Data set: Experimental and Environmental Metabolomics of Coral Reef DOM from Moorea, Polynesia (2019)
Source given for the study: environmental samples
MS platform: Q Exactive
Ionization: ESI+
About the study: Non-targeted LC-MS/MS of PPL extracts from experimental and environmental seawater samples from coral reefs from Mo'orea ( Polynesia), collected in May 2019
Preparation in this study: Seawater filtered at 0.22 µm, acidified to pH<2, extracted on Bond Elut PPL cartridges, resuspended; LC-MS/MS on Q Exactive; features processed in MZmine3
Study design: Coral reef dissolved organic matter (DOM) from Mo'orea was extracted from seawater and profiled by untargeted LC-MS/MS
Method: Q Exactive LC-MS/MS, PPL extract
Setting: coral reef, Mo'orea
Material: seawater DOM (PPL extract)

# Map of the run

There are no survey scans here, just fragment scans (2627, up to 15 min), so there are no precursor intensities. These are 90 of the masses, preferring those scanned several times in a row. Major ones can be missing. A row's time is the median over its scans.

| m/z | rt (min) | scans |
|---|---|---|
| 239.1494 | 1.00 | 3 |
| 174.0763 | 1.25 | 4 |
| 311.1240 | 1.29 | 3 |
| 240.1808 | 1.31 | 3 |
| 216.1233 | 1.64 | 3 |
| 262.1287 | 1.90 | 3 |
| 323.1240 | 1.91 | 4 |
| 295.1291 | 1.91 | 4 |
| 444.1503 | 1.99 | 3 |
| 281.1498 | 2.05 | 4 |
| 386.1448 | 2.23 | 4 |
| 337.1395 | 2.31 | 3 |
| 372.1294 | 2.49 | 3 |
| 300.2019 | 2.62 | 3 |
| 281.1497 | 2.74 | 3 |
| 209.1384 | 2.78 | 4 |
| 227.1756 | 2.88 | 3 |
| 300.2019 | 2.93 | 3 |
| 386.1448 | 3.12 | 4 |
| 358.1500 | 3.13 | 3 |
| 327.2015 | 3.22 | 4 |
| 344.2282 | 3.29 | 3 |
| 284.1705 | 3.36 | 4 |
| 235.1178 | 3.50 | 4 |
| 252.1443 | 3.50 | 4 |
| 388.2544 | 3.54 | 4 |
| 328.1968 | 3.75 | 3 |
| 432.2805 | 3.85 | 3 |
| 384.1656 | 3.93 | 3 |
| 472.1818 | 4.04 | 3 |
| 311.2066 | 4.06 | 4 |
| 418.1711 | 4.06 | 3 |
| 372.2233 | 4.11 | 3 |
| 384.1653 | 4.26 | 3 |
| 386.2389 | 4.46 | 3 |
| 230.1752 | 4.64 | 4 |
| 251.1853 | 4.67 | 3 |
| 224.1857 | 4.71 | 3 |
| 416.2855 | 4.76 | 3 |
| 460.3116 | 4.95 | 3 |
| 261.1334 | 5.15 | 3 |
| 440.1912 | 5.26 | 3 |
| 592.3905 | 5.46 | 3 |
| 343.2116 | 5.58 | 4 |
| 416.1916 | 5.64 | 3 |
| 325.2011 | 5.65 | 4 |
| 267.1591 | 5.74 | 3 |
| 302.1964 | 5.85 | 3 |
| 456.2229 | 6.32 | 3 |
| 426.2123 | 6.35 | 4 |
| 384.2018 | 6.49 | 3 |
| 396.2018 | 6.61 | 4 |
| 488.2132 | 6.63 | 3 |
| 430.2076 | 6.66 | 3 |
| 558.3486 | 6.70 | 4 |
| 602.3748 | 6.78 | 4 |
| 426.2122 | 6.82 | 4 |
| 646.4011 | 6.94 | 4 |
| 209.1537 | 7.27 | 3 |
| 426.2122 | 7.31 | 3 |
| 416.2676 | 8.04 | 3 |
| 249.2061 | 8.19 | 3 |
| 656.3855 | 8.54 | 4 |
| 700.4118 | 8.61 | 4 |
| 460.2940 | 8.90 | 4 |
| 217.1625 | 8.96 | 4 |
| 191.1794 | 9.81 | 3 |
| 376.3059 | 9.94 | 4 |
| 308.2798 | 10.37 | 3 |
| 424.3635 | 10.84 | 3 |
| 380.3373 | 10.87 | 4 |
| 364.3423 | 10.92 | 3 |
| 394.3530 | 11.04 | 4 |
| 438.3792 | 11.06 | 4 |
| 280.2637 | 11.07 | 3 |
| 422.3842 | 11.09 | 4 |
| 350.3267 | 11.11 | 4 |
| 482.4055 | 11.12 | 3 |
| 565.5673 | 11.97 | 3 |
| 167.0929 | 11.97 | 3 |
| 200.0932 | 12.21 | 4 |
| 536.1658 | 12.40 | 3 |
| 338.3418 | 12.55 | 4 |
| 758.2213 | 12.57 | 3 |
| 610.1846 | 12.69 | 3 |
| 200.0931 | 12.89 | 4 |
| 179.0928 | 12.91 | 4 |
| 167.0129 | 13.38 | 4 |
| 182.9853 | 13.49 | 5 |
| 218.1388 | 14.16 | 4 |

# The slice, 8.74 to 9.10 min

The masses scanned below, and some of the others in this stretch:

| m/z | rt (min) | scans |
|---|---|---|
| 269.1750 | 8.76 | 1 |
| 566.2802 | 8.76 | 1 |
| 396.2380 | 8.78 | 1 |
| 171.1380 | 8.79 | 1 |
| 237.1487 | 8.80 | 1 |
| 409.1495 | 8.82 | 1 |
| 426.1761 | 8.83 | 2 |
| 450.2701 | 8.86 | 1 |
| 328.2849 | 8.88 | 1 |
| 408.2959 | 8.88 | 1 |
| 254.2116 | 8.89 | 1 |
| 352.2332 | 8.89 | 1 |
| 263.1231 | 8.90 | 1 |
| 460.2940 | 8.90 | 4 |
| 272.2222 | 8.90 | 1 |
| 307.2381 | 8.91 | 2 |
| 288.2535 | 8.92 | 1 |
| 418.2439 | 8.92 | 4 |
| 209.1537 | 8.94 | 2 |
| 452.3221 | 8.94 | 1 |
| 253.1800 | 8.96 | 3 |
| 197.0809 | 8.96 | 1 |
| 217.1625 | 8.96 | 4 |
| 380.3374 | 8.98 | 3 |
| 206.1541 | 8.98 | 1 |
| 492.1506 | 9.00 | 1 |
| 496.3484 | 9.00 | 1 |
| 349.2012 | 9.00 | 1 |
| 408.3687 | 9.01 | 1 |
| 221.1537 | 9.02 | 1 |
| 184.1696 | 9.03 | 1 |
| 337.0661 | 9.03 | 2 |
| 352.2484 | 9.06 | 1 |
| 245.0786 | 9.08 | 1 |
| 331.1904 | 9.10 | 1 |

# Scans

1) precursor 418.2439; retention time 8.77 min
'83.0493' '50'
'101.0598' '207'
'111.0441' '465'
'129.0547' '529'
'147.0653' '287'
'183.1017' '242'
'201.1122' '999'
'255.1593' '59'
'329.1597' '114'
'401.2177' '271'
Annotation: Level 3: C20H32O8 | [M+NH4]+ | (AA-BD)2 cylic or isomer | O=C1CCCCC(=O)OCCCCOC(=O)CCCCC(=O)OCCCCO1.
Fragment ions:
83.0493 C5H7O+
101.0598 C5H9O2+
111.0441 C6H7O2+
129.0547 C6H9O3+
147.0653 C6H11O4+
183.1017 C10H15O3+
201.1122 C10H17O4+
255.1593 C14H23O4+ (loss of C6H13NO4)
401.2177 C20H33O8+ (loss of NH3)

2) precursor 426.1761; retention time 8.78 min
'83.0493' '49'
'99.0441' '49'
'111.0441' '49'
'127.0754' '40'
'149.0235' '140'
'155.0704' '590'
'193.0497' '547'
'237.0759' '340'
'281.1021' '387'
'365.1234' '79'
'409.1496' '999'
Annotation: Ion C20H28NO9+, likely [M+NH4]+ of C20H24O9; structure open. Likely class: Carboxylic acids and derivatives.
Fragment ions:
83.0493 C5H7O+
99.0441 C5H7O2+
111.0441 C6H7O2+
127.0754 C7H11O2+
149.0235 C8H5O3+
155.0704 C8H11O3+
193.0497 C10H9O4+
237.0759 C12H13O5+ (loss of C8H15NO4)
281.1021 C14H17O6+ (loss of C6H11NO3)
365.1234 C18H21O8+ (loss of C2H7NO)
409.1496 C20H25O9+ (loss of NH3)
Ranked candidates for C20H24O9 [M+NH4]+:
O=C1CCCCC(=O)OCCOC(=O)c2cccc(c2)C(=O)OCCOCCO1 10%
O=C1CCCCC(=O)OCCOC(=O)c2ccccc2C(=O)OCCOCCO1 5%
not listed 85%

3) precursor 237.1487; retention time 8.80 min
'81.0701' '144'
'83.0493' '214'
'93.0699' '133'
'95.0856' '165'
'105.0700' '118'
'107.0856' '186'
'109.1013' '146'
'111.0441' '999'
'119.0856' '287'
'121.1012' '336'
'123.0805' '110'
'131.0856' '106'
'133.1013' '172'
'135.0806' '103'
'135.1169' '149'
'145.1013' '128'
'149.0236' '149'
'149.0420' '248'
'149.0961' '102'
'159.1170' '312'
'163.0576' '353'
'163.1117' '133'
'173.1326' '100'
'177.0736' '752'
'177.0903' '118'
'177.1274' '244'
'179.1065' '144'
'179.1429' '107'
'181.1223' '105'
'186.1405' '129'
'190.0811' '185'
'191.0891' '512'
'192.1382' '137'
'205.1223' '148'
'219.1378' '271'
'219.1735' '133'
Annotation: Composition C14H21O3+; not identified further.
Fragment ions:
81.0701 C6H9+ (loss of C8H12O3)
83.0493 C5H7O+ (loss of C9H14O2)
93.0699 C7H9+ (loss of C7H12O3)
95.0856 C7H11+ (loss of C7H10O3)
105.0700 C8H9+ (loss of C6H12O3)
107.0856 C8H11+ (loss of C6H10O3)
109.1013 C8H13+ (loss of C6H8O3)
111.0441 C6H7O2+ (loss of C8H14O)
119.0856 C9H11+ (loss of C5H10O3)
121.1012 C9H13+ (loss of C5H8O3)
123.0805 C8H11O+ (loss of C6H10O2)
131.0856 C10H11+ (loss of C4H10O3)
133.1013 C10H13+ (loss of C4H8O3)
135.0806 C9H11O+ (loss of C5H10O2)
135.1169 C10H15+ (loss of C4H6O3)
145.1013 C11H13+ (loss of C3H8O3)
149.0961 C10H13O+ (loss of C4H8O2)
159.1170 C12H15+ (loss of C2H6O3)
163.1117 C11H15O+ (loss of C3H6O2)
173.1326 C13H17+ (loss of CH2O2 + H2O)
177.0903 C11H13O2+ (loss of C3H8O)
177.1274 C12H17O+ (loss of C2H4O2)
179.1065 C11H15O2+ (loss of C3H6O)
179.1429 C12H19O+ (loss of C2H2O2)
181.1223 C11H17O2+ (loss of C3H4O)
205.1223 C13H17O2+ (loss of CH4O)
219.1378 C14H19O2+ (loss of H2O)

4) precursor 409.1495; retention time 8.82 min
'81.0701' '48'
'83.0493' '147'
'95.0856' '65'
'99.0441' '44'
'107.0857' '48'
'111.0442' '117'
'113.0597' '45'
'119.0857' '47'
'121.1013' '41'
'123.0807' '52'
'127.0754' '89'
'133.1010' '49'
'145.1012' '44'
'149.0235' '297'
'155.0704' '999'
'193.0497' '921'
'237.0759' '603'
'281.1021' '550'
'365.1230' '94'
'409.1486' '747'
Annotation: Composition C20H25O9+; not identified further. Likely class: Carboxylic acids and derivatives.
Fragment ions:
81.0701 C6H9+
83.0493 C5H7O+
95.0856 C7H11+
99.0441 C5H7O2+
107.0857 C8H11+
111.0442 C6H7O2+
113.0597 C6H9O2+
119.0857 C9H11+
121.1013 C9H13+
123.0807 C8H11O+
127.0754 C7H11O2+
133.1010 C10H13+
145.1012 C11H13+
149.0235 C8H5O3+
155.0704 C8H11O3+
193.0497 C10H9O4+
237.0759 C12H13O5+ (loss of C8H12O4)
281.1021 C14H17O6+ (loss of C6H8O3)
365.1230 C18H21O8+ (loss of C2H4O)
409.1486 precursor

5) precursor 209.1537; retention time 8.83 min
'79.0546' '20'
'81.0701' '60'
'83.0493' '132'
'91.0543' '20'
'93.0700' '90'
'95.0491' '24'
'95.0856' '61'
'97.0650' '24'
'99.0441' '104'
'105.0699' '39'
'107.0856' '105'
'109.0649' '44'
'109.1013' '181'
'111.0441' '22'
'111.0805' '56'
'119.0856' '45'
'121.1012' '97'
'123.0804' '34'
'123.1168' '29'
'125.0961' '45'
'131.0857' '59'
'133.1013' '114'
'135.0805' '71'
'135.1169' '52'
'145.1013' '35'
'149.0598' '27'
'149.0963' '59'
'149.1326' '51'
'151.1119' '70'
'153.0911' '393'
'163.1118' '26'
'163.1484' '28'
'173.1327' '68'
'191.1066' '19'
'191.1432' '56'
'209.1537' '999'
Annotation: Composition C13H21O2+; not identified further.
Fragment ions:
79.0546 C6H7+ (loss of C7H14O2)
81.0701 C6H9+ (loss of C7H12O2)
83.0493 C5H7O+ (loss of C8H14O)
91.0543 C7H7+ (loss of C6H14O2)
93.0700 C7H9+ (loss of C6H12O2)
95.0491 C6H7O+ (loss of C7H14O)
95.0856 C7H11+ (loss of C6H10O2)
97.0650 C6H9O+ (loss of C7H12O)
99.0441 C5H7O2+ (loss of C8H14)
105.0699 C8H9+ (loss of C5H12O2)
107.0856 C8H11+ (loss of C5H10O2)
109.0649 C7H9O+ (loss of C6H12O)
109.1013 C8H13+ (loss of C5H8O2)
111.0441 C6H7O2+ (loss of C7H14)
111.0805 C7H11O+ (loss of C6H10O)
119.0856 C9H11+ (loss of C4H10O2)
121.1012 C9H13+ (loss of C4H8O2)
123.0804 C8H11O+ (loss of C5H10O)
123.1168 C9H15+ (loss of C4H6O2)
125.0961 C8H13O+ (loss of C5H8O)
131.0857 C10H11+
133.1013 C10H13+ (loss of C3H8O2)
135.0805 C9H11O+ (loss of C4H10O)
135.1169 C10H15+ (loss of C3H6O2)
145.1013 C11H13+
149.0963 C10H13O+ (loss of C3H8O)
149.1326 C11H17+ (loss of C2H4O2)
151.1119 C10H15O+ (loss of C3H6O)
153.0911 C9H13O2+ (loss of C4H8)
163.1118 C11H15O+ (loss of C2H6O)
163.1484 C12H19+ (loss of CH2O2)
173.1327 C13H17+ (loss of 2 H2O)
191.1432 C13H19O+ (loss of H2O)
209.1537 precursor

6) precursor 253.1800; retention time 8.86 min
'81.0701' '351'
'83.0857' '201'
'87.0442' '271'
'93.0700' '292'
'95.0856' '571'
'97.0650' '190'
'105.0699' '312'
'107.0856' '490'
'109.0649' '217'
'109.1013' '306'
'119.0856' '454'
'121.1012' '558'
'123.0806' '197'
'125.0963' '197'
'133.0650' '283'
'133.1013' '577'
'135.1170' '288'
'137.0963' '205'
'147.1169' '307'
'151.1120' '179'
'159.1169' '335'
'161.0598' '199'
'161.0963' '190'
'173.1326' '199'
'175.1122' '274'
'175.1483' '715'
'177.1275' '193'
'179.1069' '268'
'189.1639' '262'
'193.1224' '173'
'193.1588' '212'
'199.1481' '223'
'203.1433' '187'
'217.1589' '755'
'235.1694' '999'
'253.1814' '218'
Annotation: Ion C15H25O3+, likely [M+H]+ of C15H24O3; structure open.
Fragment ions:
81.0701 C6H9+ (loss of C9H16O3)
83.0857 C6H11+ (loss of C9H14O3)
87.0442 C4H7O2+ (loss of C11H18O)
93.0700 C7H9+ (loss of C8H16O3)
95.0856 C7H11+ (loss of C8H14O3)
97.0650 C6H9O+ (loss of C9H16O2)
105.0699 C8H9+ (loss of C7H16O3)
107.0856 C8H11+ (loss of C7H14O3)
109.0649 C7H9O+ (loss of C8H16O2)
109.1013 C8H13+ (loss of C7H12O3)
119.0856 C9H11+ (loss of C6H14O3)
121.1012 C9H13+ (loss of C6H12O3)
123.0806 C8H11O+ (loss of C7H14O2)
125.0963 C8H13O+ (loss of C7H12O2)
133.0650 C9H9O+
133.1013 C10H13+ (loss of C5H12O3)
135.1170 C10H15+ (loss of C5H10O3)
137.0963 C9H13O+ (loss of C6H12O2)
147.1169 C11H15+ (loss of C4H10O3)
151.1120 C10H15O+ (loss of C5H10O2)
159.1169 C12H15+
173.1326 C13H17+
175.1122 C12H15O+
175.1483 C13H19+ (loss of C2H6O3)
177.1275 C12H17O+ (loss of C3H8O2)
179.1069 C11H15O2+ (loss of C4H10O)
189.1639 C14H21+ (loss of CH2O2 + H2O)
193.1224 C12H17O2+ (loss of C3H8O)
193.1588 C13H21O+ (loss of C2H4O2)
199.1481 C15H19+ (loss of 3 H2O)
203.1433 C14H19O+
217.1589 C15H21O+ (loss of 2 H2O)
235.1694 C15H23O2+ (loss of H2O)
253.1814 precursor

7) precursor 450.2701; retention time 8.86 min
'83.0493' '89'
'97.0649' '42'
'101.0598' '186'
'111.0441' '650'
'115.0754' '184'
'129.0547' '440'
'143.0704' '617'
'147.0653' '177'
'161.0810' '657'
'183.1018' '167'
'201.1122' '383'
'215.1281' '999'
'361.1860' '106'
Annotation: Ion C21H40NO9+, likely [M+NH4]+ of C21H36O9; structure open.
Fragment ions:
83.0493 C5H7O+
97.0649 C6H9O+
101.0598 C5H9O2+
111.0441 C6H7O2+
115.0754 C6H11O2+
129.0547 C6H9O3+
143.0704 C7H11O3+
147.0653 C6H11O4+
161.0810 C7H13O4+
183.1018 C10H15O3+
201.1122 C10H17O4+
215.1281 C11H19O4+
361.1860 C17H29O8+ (loss of C4H11NO)

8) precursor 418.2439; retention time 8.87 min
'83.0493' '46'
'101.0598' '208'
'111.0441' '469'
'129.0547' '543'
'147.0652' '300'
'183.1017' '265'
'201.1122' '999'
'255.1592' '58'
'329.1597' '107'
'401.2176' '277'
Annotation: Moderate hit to (AA-BD)2 cylic, O=C1CCCCC(=O)OCCCCOC(=O)CCCCC(=O)OCCCCO1; C20H32O8 as [M+NH4]+. The formula is firmer than the structure.
Fragment ions:
83.0493 C5H7O+
101.0598 C5H9O2+
111.0441 C6H7O2+
129.0547 C6H9O3+
147.0652 C6H11O4+
183.1017 C10H15O3+
201.1122 C10H17O4+
255.1592 C14H23O4+ (loss of C6H13NO4)
401.2176 C20H33O8+ (loss of NH3)

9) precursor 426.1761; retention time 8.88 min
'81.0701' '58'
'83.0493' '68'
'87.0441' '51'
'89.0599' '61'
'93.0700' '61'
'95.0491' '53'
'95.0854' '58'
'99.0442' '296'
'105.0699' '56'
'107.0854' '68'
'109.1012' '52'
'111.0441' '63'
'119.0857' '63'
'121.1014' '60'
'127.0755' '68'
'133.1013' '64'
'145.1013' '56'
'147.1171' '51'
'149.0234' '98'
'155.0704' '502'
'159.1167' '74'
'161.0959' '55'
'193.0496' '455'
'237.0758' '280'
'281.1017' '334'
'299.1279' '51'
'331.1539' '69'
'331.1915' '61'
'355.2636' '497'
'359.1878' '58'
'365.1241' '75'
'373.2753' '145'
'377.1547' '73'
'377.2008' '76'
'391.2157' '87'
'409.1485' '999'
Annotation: Ion C20H28NO9+, likely [M+NH4]+ of C20H24O9; structure open.
Fragment ions:
81.0701 C6H9+
83.0493 C5H7O+
87.0441 C4H7O2+
89.0599 C4H9O2+
93.0700 C7H9+
95.0491 C6H7O+
95.0854 C7H11+
99.0442 C5H7O2+
105.0699 C8H9+
107.0854 C8H11+
109.1012 C8H13+
111.0441 C6H7O2+
119.0857 C9H11+
121.1014 C9H13+
127.0755 C7H11O2+
133.1013 C10H13+
145.1013 C11H13+
147.1171 C11H15+
149.0234 C8H5O3+
155.0704 C8H11O3+
159.1167 C12H15+
161.0959 C11H13O+
193.0496 C10H9O4+
237.0758 C12H13O5+ (loss of C8H15NO4)
281.1017 C14H17O6+ (loss of C6H11NO3)
299.1279 C18H19O4+
331.1539 C19H23O5+ (loss of CH5NO4)
365.1241 C18H21O8+ (loss of C2H7NO)
409.1485 C20H25O9+ (loss of NH3)
Ranked candidates for C20H24O9 [M+NH4]+:
O=C1CCCCC(=O)OCCOC(=O)c2ccccc2C(=O)OCCOCCO1 16%
O=C1CCCCC(=O)OCCOC(=O)c2cccc(c2)C(=O)OCCOCCO1 5%
not listed 79%

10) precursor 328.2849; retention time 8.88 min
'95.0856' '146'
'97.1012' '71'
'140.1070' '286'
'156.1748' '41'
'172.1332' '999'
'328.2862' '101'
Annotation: Composition C19H38NO3+; not identified further.
Fragment ions:
95.0856 C7H11+
97.1012 C7H13+
140.1070 C8H14NO+ (loss of C11H24O2)
156.1748 C10H22N+ (loss of C9H16O3)
172.1332 C9H18NO2+ (loss of C10H20O)
328.2862 precursor

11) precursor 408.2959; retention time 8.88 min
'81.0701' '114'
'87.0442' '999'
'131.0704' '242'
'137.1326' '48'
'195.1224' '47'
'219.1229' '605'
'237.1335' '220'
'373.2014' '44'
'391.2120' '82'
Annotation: Ion C20H42NO7+, likely [M+NH4]+ of C20H38O7; structure open.
Fragment ions:
81.0701 C6H9+
87.0442 C4H7O2+
131.0704 C6H11O3+
137.1326 C10H17+
195.1224 C8H19O5+
219.1229 C10H19O5+ (loss of C10H23NO2)
237.1335 C10H21O6+ (loss of C10H21NO)

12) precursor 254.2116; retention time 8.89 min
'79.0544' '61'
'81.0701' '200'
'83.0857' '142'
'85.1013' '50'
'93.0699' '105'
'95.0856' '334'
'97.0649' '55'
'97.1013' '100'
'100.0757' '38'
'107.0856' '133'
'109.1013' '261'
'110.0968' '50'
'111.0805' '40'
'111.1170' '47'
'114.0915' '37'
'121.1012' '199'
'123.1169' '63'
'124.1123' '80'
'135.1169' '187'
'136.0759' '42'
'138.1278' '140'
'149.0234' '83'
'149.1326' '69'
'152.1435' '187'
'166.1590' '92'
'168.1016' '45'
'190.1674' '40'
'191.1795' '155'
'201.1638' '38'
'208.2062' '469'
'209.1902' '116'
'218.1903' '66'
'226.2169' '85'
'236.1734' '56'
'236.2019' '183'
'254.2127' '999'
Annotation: Composition C15H28NO2+; not identified further.
Fragment ions:
79.0544 C6H7+ (loss of C9H21NO2)
81.0701 C6H9+ (loss of C9H19NO2)
83.0857 C6H11+ (loss of C9H17NO2)
85.1013 C6H13+ (loss of C9H15NO2)
93.0699 C7H9+ (loss of C8H19NO2)
95.0856 C7H11+ (loss of C8H17NO2)
97.0649 C6H9O+ (loss of C9H19NO)
97.1013 C7H13+ (loss of C8H15NO2)
100.0757 C5H10NO+ (loss of C10H18O)
107.0856 C8H11+ (loss of C7H17NO2)
109.1013 C8H13+ (loss of C7H15NO2)
110.0968 C7H12N+ (loss of C8H16O2)
111.0805 C7H11O+ (loss of C8H17NO)
111.1170 C8H15+ (loss of C7H13NO2)
114.0915 C6H12NO+ (loss of C9H16O)
121.1012 C9H13+ (loss of C6H15NO2)
123.1169 C9H15+ (loss of C6H13NO2)
124.1123 C8H14N+ (loss of C7H14O2)
135.1169 C10H15+ (loss of C5H13NO2)
136.0759 C8H10NO+
138.1278 C9H16N+ (loss of C6H12O2)
149.1326 C11H17+ (loss of C4H11NO2)
152.1435 C10H18N+ (loss of C5H10O2)
166.1590 C11H20N+ (loss of C4H8O2)
168.1016 C9H14NO2+ (loss of C6H14)
191.1795 C14H23+ (loss of CH5NO2)
201.1638 C15H21+ (loss of 2 H2O + NH3)
208.2062 C14H26N+ (loss of CH2O2)
209.1902 C14H25O+ (loss of CH3NO)
218.1903 C15H24N+ (loss of 2 H2O)
226.2169 C14H28NO+ (loss of CO)
236.2019 C15H26NO+ (loss of H2O)
254.2127 precursor

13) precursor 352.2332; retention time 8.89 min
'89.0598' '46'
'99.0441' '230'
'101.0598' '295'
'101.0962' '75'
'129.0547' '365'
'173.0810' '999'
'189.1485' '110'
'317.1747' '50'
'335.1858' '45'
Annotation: Ion C16H34NO7+, likely [M+NH4]+ of C16H30O7; structure open.
Fragment ions:
89.0598 C4H9O2+
99.0441 C5H7O2+
101.0598 C5H9O2+
101.0962 C6H13O+
129.0547 C6H9O3+
173.0810 C8H13O4+
189.1485 C10H21O3+ (loss of C6H13NO4)
Ranked candidates for C16H30O7 [M+NH4]+:
CCCCOCCOCCOCCOC(=O)CCCC(=O)OC (in silico) 18%
not listed 82%

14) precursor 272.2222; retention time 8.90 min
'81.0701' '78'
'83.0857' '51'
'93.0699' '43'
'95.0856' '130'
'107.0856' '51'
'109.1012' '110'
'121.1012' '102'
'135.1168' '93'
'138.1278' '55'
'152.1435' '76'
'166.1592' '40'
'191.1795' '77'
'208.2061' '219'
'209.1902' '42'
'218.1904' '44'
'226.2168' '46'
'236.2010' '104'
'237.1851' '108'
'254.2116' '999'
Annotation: Ion C15H30NO3+, likely [M+H]+ of C15H29NO3; structure open.
Fragment ions:
81.0701 C6H9+ (loss of C9H21NO3)
83.0857 C6H11+ (loss of C9H19NO3)
93.0699 C7H9+
95.0856 C7H11+ (loss of C8H19NO3)
107.0856 C8H11+
109.1012 C8H13+ (loss of C7H17NO3)
121.1012 C9H13+
135.1168 C10H15+
138.1278 C9H16N+ (loss of C6H14O3)
152.1435 C10H18N+ (loss of C5H12O3)
166.1592 C11H20N+ (loss of C4H10O3)
191.1795 C14H23+
208.2061 C14H26N+ (loss of CH2O2 + H2O)
209.1902 C14H25O+ (loss of CH5NO2)
218.1904 C15H24N+ (loss of 3 H2O)
226.2168 C14H28NO+ (loss of CH2O2)
236.2010 C15H26NO+ (loss of 2 H2O)
237.1851 C15H25O2+ (loss of H2O + NH3)
254.2116 C15H28NO2+ (loss of H2O)
Ranked candidates for C15H29NO3 [M+H]+:
15-amino-15-oxopentadecanoic acid, NC(=O)CCCCCCCCCCCCCC(=O)O (in silico) 16%
not listed 84%

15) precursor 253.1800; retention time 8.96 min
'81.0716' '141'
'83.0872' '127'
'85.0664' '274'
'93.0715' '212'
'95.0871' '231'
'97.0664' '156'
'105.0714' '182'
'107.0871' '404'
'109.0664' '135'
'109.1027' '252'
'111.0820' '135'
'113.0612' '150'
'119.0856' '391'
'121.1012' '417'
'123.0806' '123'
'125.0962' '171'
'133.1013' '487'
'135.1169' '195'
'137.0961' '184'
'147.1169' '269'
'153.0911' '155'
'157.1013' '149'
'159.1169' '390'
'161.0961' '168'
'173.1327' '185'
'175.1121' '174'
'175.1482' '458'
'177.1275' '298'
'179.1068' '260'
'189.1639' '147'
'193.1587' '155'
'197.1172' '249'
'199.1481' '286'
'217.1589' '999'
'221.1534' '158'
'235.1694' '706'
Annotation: Ion C15H25O3+, likely [M+H]+ of C15H24O3; structure open.
Fragment ions:
119.0856 C9H11+ (loss of C6H14O3)
121.1012 C9H13+ (loss of C6H12O3)
123.0806 C8H11O+ (loss of C7H14O2)
125.0962 C8H13O+ (loss of C7H12O2)
133.1013 C10H13+ (loss of C5H12O3)
135.1169 C10H15+ (loss of C5H10O3)
137.0961 C9H13O+ (loss of C6H12O2)
147.1169 C11H15+ (loss of C4H10O3)
153.0911 C9H13O2+ (loss of C6H12O)
157.1013 C12H13+
159.1169 C12H15+
173.1327 C13H17+
175.1121 C12H15O+
175.1482 C13H19+ (loss of C2H6O3)
177.1275 C12H17O+ (loss of C3H8O2)
179.1068 C11H15O2+ (loss of C4H10O)
189.1639 C14H21+ (loss of CH2O2 + H2O)
193.1587 C13H21O+ (loss of C2H4O2)
197.1172 C11H17O3+ (loss of C4H8)
199.1481 C15H19+ (loss of 3 H2O)
217.1589 C15H21O+ (loss of 2 H2O)
221.1534 C14H21O2+ (loss of CH4O)
235.1694 C15H23O2+ (loss of H2O)

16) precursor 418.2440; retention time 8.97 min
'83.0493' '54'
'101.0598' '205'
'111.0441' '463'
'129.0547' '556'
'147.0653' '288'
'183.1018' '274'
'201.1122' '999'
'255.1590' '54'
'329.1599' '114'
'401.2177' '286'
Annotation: Formula C20H32O8, ion [M+NH4]+. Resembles (AA-BD)2 cylic (O=C1CCCCC(=O)OCCCCOC(=O)CCCCC(=O)OCCCCO1) but not peak for peak; possibly an isomer.
Fragment ions:
83.0493 C5H7O+
101.0598 C5H9O2+
111.0441 C6H7O2+
129.0547 C6H9O3+
147.0653 C6H11O4+
183.1018 C10H15O3+
201.1122 C10H17O4+
255.1590 C14H23O4+ (loss of C6H13NO4)
401.2177 C20H33O8+ (loss of NH3)

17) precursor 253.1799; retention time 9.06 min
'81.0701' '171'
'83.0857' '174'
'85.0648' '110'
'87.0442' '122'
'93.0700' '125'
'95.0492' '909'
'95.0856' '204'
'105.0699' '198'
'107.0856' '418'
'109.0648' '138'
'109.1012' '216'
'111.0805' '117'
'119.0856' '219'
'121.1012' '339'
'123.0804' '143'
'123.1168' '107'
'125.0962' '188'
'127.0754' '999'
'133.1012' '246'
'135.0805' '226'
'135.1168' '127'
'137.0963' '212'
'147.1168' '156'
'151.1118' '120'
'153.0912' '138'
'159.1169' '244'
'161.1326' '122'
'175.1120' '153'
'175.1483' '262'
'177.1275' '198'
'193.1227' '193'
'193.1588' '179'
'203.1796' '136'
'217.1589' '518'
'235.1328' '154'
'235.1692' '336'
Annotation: Ion C15H25O3+, likely [M+H]+ of C15H24O3; structure open.
Fragment ions:
81.0701 C6H9+ (loss of C9H16O3)
83.0857 C6H11+ (loss of C9H14O3)
85.0648 C5H9O+ (loss of C10H16O2)
87.0442 C4H7O2+ (loss of C11H18O)
93.0700 C7H9+ (loss of C8H16O3)
95.0492 C6H7O+ (loss of C9H18O2)
95.0856 C7H11+ (loss of C8H14O3)
105.0699 C8H9+ (loss of C7H16O3)
107.0856 C8H11+ (loss of C7H14O3)
109.0648 C7H9O+ (loss of C8H16O2)
109.1012 C8H13+ (loss of C7H12O3)
111.0805 C7H11O+ (loss of C8H14O2)
119.0856 C9H11+ (loss of C6H14O3)
121.1012 C9H13+ (loss of C6H12O3)
123.0804 C8H11O+ (loss of C7H14O2)
123.1168 C9H15+ (loss of C6H10O3)
125.0962 C8H13O+ (loss of C7H12O2)
127.0754 C7H11O2+ (loss of C8H14O)
133.1012 C10H13+ (loss of C5H12O3)
135.0805 C9H11O+ (loss of C6H14O2)
135.1168 C10H15+ (loss of C5H10O3)
137.0963 C9H13O+ (loss of C6H12O2)
147.1168 C11H15+ (loss of C4H10O3)
151.1118 C10H15O+ (loss of C5H10O2)
153.0912 C9H13O2+ (loss of C6H12O)
159.1169 C12H15+
161.1326 C12H17+ (loss of C3H8O3)
175.1120 C12H15O+
175.1483 C13H19+ (loss of C2H6O3)
177.1275 C12H17O+ (loss of C3H8O2)
193.1227 C12H17O2+ (loss of C3H8O)
193.1588 C13H21O+ (loss of C2H4O2)
217.1589 C15H21O+ (loss of 2 H2O)
235.1692 C15H23O2+ (loss of H2O)

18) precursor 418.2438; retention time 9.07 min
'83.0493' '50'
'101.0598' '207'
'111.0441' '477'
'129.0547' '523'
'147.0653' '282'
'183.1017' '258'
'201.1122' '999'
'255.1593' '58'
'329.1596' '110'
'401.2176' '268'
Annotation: Tentative: (AA-BD)2 cylic (C20H32O8, [M+NH4]+), C1CCCOC(=O)CCCCC(=O)OCCCCOC(=O)CCCCC(=O)O1, or a close isomer.
Fragment ions:
83.0493 C5H7O+
101.0598 C5H9O2+
111.0441 C6H7O2+
129.0547 C6H9O3+
147.0653 C6H11O4+
183.1017 C10H15O3+
201.1122 C10H17O4+
255.1593 C14H23O4+ (loss of C6H13NO4)
401.2176 C20H33O8+ (loss of NH3)

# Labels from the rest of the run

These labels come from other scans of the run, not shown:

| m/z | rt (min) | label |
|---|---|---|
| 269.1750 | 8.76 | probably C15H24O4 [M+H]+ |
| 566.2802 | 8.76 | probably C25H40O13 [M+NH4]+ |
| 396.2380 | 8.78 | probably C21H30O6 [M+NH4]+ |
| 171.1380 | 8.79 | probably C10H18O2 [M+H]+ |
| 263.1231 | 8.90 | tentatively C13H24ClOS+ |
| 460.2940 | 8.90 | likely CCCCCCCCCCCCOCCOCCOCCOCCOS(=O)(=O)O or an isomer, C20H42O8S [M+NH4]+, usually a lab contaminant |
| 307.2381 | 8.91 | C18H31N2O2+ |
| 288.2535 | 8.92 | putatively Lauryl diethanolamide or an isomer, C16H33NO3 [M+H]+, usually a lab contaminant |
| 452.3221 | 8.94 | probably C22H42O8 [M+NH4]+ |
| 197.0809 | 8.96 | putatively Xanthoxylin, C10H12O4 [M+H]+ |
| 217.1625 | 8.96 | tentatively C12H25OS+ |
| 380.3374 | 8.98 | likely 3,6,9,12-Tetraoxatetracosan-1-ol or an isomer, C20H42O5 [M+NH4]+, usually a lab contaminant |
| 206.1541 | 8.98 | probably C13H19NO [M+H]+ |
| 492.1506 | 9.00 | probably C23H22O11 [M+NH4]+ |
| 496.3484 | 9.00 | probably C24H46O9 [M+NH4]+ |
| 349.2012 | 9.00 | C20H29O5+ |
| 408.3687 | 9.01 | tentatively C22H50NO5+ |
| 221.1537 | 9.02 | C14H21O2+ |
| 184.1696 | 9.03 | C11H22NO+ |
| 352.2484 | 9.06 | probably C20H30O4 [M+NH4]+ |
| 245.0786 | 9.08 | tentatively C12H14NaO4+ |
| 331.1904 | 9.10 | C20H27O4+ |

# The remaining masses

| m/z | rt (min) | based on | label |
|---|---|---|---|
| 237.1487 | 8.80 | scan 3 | C14H21O3+ |
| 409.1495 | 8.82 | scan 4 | C20H25O9+ |
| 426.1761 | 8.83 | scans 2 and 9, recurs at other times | probably C20H24O9 [M+NH4]+ (perhaps background, or a peak's tail) |
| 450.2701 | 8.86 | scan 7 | probably C21H36O9 [M+NH4]+ |
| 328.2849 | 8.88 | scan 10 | C19H38NO3+ |
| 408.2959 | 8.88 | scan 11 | probably C20H38O7 [M+NH4]+ |
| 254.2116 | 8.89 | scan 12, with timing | probably [M+H-H2O]+ of the molecule that gives 272.2222 (C15H29NO3) |
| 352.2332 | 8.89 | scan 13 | probably C16H30O7 [M+NH4]+ |
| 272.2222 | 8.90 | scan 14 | probably C15H29NO3 [M+H]+ |
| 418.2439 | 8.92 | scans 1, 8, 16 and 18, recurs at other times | tentatively (AA-BD)2 cylic or an isomer, C20H32O8 [M+NH4]+, usually a lab contaminant (perhaps background, or a peak's tail) |
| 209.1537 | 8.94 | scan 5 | C13H21O2+ |
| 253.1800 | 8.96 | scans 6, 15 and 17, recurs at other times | probably C15H24O3 [M+H]+ (perhaps background, or a peak's tail) |
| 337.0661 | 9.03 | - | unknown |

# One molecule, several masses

- At 8.90 min, 2 masses probably come from one molecule, C15H29NO3: 272.2222 [M+H]+ and 254.2116 [M+H-H2O]+.